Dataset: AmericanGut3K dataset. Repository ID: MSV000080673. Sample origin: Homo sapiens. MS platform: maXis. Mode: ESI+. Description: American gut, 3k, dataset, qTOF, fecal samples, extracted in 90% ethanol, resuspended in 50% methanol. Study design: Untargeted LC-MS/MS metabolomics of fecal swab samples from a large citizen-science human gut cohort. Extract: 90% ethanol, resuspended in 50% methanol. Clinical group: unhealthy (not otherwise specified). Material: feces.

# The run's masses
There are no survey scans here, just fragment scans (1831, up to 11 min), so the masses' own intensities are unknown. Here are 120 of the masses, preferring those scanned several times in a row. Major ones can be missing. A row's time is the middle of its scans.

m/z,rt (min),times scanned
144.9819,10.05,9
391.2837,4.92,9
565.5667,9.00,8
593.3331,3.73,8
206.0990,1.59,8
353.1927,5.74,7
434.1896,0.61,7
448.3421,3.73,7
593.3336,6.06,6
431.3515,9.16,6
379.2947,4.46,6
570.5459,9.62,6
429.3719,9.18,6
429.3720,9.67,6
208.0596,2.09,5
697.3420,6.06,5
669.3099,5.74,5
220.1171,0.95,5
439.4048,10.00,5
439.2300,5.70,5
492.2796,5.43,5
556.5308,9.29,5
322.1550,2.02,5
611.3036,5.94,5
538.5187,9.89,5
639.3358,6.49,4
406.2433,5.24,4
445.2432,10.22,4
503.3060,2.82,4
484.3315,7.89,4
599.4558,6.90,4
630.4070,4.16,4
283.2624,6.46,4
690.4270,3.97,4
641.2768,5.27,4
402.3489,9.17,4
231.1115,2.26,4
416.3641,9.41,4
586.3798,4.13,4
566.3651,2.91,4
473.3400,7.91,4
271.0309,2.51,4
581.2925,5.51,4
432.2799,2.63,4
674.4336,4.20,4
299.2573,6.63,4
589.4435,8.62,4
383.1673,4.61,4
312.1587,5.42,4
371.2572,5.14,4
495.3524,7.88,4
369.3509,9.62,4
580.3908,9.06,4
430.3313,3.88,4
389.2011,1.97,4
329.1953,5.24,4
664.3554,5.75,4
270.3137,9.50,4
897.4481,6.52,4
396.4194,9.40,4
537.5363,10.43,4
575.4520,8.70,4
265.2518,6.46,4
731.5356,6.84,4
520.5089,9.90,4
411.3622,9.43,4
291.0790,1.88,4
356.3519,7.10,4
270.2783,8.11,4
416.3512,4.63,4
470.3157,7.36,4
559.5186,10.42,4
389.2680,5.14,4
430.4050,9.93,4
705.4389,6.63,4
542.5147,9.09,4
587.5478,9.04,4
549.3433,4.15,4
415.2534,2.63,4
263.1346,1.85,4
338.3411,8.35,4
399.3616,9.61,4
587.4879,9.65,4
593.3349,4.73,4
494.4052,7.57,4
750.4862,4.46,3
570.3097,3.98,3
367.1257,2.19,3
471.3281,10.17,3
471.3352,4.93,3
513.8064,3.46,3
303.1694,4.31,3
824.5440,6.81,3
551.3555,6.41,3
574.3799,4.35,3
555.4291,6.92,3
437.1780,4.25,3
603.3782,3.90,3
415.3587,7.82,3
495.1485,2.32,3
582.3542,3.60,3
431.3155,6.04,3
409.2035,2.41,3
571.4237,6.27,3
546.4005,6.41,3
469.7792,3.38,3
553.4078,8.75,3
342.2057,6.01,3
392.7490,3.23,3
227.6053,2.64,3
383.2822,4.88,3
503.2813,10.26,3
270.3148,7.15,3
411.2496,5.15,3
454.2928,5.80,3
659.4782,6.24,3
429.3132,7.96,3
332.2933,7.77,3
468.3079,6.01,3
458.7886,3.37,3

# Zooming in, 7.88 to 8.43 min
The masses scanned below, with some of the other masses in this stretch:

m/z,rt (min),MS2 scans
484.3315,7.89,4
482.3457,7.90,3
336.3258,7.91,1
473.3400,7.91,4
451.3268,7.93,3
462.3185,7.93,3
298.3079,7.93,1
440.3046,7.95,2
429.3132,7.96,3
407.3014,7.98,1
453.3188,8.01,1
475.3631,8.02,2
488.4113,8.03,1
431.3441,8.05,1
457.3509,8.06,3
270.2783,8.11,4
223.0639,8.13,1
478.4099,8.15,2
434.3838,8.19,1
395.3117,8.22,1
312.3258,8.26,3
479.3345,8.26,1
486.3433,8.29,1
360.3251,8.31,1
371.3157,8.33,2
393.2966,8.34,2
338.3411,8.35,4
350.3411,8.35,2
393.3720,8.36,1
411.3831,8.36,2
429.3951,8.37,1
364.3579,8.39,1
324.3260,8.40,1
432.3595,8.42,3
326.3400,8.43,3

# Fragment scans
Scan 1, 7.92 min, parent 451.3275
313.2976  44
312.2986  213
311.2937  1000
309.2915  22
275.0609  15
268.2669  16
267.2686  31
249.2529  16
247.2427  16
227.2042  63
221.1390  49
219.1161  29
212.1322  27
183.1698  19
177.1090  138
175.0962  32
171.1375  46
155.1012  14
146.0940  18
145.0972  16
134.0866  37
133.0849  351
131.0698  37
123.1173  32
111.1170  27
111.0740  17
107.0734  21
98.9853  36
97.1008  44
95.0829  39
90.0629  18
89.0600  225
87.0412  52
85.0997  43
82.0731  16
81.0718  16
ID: Low-mass fragments fit 89.0600 C4H9O2+. Possible markers: 89.0600 (polyethylene glycol unit). Formula candidates: C23H47O8+, score 0.41. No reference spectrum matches.

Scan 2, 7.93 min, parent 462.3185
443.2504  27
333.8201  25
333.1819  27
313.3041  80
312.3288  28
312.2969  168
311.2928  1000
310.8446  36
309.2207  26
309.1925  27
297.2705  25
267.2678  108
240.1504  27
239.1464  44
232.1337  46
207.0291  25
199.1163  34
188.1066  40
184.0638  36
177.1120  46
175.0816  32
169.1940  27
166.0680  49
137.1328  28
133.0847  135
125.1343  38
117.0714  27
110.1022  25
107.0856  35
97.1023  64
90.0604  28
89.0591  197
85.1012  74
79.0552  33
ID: Best ion formula, uncertain: C27H44NO5+. A better scan would help confirm this.
Structure candidates for C27H40O5 [M+NH4]+, most likely first: CC1CCC2(OC1)OC1CC3C4CCC5CC(O)CCC5(C)C4C(=O)C(=O)C3(C)C1C2C 10% | CC1COC2(OC3CC4C5CCC6CC(O)CCC6(C)C5CC(=O)C4(C)C3C2C)C(=O)C1 7% | Nummularogenin, CC1CCC2(OC1)OC1CC3C4CCC5CC(O)C(=O)CC5(C)C4CC(=O)C3(C)C1C2C 3% | something else 80%
Assigned peaks: 85.1012 = C6H13+ | 267.2678 = C18H35O+ | 311.2928 = C20H39O2+

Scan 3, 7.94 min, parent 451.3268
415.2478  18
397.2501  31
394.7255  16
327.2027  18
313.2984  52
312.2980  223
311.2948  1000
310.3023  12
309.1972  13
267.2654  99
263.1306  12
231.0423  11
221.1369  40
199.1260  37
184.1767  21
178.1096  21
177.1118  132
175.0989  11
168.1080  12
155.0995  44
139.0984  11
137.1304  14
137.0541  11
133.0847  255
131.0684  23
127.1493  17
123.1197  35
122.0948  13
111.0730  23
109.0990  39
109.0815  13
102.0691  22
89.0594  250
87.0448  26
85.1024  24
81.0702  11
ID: Low-mass fragments fit 89.0594 C4H9O2+. Possible markers: 89.0594 (polyethylene glycol unit). Formula candidates: C23H47O8+, score 0.47. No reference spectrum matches.

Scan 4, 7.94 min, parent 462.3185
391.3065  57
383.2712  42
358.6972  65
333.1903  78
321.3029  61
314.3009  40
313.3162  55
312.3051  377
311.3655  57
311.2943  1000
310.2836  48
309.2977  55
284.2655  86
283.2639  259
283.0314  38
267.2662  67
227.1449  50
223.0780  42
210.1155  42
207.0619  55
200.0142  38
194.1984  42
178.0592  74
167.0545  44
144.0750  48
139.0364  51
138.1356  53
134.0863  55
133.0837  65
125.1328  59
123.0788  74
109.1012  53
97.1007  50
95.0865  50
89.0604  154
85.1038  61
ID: Best ion formula, uncertain: C27H44NO5+. A better scan would help confirm this.
Structure candidates for C27H40O5 [M+NH4]+, most likely first: Nummularogenin, CC1CCC2(OC1)OC1CC3C4CCC5CC(O)C(=O)CC5(C)C4CC(=O)C3(C)C1C2C 10% | CC1COC2(OC3CC4C5CCC6CC(O)CCC6(C)C5CC(=O)C4(C)C3C2C)C(=O)C1 7% | CC1CCC2(OC1)OC1CC3C4CCC5CC(O)CCC5(C)C4C(=O)C(=O)C3(C)C1C2C 7% | CC1CCC2(OC1)OC1CC3C4CCC5=CC(O)C(O)CC5(C)C4CC(=O)C3(C)C1C2C 3% | something else 73%
Assigned peaks: 97.1007 = C7H13+ | 109.1012 = C8H13+ | 125.1328 = C9H17+ | 267.2662 = C18H35O+ | 311.2943 = C20H39O2+

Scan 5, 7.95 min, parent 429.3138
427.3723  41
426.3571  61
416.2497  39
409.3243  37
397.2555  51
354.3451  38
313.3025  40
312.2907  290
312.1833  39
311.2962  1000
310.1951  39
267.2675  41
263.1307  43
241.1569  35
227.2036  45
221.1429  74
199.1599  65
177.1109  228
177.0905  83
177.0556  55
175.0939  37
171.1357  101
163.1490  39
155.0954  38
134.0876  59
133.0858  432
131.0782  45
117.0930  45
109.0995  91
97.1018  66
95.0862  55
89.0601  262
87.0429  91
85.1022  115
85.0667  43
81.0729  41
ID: Low-mass fragments fit 133.0858 C6H13O3+, 89.0601 C4H9O2+, 87.0429 C4H7O2+. Possible markers: 133.0858 (polyethylene glycol unit), 89.0601 (polyethylene glycol unit). No formula scored well. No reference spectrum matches.

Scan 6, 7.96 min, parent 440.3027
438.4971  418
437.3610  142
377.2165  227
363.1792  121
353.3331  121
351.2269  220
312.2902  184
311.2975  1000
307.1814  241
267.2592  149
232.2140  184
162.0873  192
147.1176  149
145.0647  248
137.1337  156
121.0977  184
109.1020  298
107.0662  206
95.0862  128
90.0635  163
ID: Best ion formula, uncertain: C24H42NO6+. The call may need more than this one scan.

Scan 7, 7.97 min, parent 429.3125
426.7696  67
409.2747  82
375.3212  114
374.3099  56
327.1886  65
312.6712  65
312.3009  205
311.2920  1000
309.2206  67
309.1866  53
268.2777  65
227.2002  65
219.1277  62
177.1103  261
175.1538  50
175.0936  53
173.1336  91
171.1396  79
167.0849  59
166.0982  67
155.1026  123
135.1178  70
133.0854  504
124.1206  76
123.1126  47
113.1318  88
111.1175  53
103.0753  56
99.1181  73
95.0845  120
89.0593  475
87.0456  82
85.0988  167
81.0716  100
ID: Low-mass fragments fit 113.1318 C8H17+, 103.0753 C5H11O2+, 95.0845 C7H11+, 89.0593 C4H9O2+. Possible markers: 89.0593 (polyethylene glycol unit). No formula scored well. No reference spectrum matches.

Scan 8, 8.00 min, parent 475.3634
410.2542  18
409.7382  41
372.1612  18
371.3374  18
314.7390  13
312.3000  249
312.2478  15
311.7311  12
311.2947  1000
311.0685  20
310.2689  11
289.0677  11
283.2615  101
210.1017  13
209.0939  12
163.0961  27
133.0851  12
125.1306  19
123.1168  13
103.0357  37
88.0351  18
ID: [M+H]+ of C26H50O7; probably 2-[2-[2-(2-octadecanoyloxyethoxy)ethoxy]ethoxy]acetic acid, CCCCCCCCCCCCCCCCCC(=O)OCCOCCOCCOCC(=O)O or a near isomer.
Assigned peaks: 283.2615 = C18H35O2+ | 311.2947 = C20H39O2+

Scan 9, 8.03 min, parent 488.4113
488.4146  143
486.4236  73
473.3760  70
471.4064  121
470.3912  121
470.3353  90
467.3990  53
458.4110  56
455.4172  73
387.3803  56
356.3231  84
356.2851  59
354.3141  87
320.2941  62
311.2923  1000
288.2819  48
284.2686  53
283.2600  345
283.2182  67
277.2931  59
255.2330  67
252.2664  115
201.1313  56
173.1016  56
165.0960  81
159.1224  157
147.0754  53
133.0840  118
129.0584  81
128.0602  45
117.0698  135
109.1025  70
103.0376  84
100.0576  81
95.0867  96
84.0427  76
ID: Low-mass fragments fit 173.1016 C6H13N4O2+, 159.1224 C6H15N4O+, 147.0754 C5H11N2O3+, 117.0698 C9H9+, 103.0376 C4H7O3+. No formula scored well. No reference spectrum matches.

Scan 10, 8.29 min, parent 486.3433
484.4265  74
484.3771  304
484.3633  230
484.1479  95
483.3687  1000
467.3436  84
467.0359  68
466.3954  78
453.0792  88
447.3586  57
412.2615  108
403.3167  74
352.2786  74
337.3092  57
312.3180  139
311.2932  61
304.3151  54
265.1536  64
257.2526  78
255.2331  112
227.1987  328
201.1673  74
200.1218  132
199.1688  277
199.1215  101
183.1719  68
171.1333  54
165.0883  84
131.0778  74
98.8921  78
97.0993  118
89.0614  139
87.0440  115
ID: Best ion formula, uncertain: C26H48NO7+. Much of the strong signal is not assigned to this ion.

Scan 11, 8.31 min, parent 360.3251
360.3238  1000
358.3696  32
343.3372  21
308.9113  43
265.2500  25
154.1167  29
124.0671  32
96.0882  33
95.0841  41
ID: Best ion formula, uncertain: C22H43NNaO+. Another ion of the same compound would help confirm this.

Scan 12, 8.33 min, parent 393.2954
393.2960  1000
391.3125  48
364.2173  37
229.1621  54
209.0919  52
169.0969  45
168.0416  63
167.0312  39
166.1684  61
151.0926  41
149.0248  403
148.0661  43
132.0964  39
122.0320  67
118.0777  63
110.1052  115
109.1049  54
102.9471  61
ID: Best ion formula, uncertain: C22H42NaO4+. A better scan would help confirm this.

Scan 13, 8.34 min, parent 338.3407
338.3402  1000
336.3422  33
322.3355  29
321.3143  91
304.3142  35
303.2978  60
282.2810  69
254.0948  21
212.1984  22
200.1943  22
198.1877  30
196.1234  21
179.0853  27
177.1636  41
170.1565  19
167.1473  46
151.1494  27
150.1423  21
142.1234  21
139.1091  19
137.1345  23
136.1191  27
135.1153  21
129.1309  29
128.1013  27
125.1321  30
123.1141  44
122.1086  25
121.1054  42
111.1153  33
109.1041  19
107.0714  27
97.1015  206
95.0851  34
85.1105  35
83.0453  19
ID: Composition C22H44NO+; not identified further.

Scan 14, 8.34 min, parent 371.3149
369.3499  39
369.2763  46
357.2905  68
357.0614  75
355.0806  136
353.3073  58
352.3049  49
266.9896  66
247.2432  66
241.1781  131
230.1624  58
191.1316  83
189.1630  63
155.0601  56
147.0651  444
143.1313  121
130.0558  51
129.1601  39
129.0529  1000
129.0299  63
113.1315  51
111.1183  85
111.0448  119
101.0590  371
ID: Composition C22H43O4+; not identified further. A better scan would help confirm this. Much of the strong signal is not assigned to this ion.

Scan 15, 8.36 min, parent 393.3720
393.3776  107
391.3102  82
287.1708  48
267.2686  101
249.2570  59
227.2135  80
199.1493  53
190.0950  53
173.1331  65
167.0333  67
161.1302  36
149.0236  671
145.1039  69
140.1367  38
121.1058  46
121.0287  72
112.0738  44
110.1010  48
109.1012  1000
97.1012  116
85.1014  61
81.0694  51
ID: Best ion formula, uncertain: C26H49O2+.
Assigned peaks: 81.0694 = C6H9+ | 85.1014 = C6H13+ | 97.1012 = C7H13+ | 109.1012 = C8H13+ | 249.2570 = C18H33+ | 267.2686 = C18H35O+

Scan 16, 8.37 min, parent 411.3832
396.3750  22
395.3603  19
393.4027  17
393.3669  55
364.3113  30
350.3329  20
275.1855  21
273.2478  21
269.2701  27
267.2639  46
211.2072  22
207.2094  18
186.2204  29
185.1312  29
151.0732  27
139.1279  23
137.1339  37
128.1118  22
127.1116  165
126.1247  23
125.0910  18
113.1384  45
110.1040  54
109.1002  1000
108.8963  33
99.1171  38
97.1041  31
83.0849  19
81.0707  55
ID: Likely formula C26H50O3 ([M+H]+, ion C26H51O3+). A better scan would help confirm this.
Assigned peaks: 109.1002 = C8H13+ | 127.1116 = C8H15O+

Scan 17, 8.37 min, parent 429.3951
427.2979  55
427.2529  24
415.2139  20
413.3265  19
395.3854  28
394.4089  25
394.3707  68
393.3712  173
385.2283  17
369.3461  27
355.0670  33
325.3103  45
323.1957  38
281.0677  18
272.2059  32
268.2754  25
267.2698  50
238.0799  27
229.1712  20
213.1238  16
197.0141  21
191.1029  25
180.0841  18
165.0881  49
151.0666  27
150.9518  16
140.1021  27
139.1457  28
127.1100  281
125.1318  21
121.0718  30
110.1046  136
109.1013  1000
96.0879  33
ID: Composition C26H53O4+; not identified further. A better scan would help confirm this.
Assigned peaks: 109.1013 = C8H13+ | 325.3103 = C21H41O2+ | 393.3712 = C26H49O2+ (2 H2O lost)

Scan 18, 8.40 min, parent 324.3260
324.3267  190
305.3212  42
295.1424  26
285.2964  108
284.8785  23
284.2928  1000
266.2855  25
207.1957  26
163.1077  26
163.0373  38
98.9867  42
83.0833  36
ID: Best ion formula, uncertain: C21H42NO+. A better scan would help confirm this.
Assigned peaks: 284.2928 = C18H38NO+ (C3H4 lost) | 324.3267 = precursor

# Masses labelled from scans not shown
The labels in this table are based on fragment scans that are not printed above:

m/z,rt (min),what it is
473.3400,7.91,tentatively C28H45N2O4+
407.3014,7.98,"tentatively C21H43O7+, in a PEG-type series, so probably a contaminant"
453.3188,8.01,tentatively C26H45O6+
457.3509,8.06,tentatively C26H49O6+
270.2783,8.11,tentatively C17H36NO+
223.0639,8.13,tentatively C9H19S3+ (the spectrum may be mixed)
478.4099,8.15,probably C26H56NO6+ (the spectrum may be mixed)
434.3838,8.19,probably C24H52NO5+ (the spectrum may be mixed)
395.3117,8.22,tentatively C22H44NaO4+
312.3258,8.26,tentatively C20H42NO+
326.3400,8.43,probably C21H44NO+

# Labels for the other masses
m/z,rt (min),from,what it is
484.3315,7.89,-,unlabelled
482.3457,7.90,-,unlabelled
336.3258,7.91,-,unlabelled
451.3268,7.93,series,"probably an ethoxylated polymer, one of a series 44.026 Da apart in neutral mass"
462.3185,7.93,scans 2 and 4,tentatively C27H44NO5+
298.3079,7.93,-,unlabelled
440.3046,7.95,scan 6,tentatively C24H42NO6+
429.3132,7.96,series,"probably an ethoxylated polymer, one of a series 44.026 Da apart in neutral mass"
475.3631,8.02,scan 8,"likely 2-[2-[2-(2-octadecanoyloxyethoxy)ethoxy]ethoxy]acetic acid or an isomer, C26H50O7 [M+H]+, usually a lab contaminant"
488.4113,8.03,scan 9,unlabelled
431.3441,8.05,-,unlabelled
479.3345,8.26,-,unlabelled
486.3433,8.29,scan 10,tentatively C26H48NO7+ (the spectrum may be mixed)
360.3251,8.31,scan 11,tentatively C22H43NNaO+
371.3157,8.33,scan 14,probably C22H43O4+ (the spectrum may be mixed)
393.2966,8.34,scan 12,tentatively C22H42NaO4+
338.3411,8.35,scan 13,probably C22H44NO+
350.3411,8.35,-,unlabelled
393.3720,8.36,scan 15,tentatively C26H49O2+
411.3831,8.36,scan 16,probably C26H50O3 [M+H]+
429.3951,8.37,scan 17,probably C26H53O4+
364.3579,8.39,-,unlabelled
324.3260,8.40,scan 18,tentatively C21H42NO+
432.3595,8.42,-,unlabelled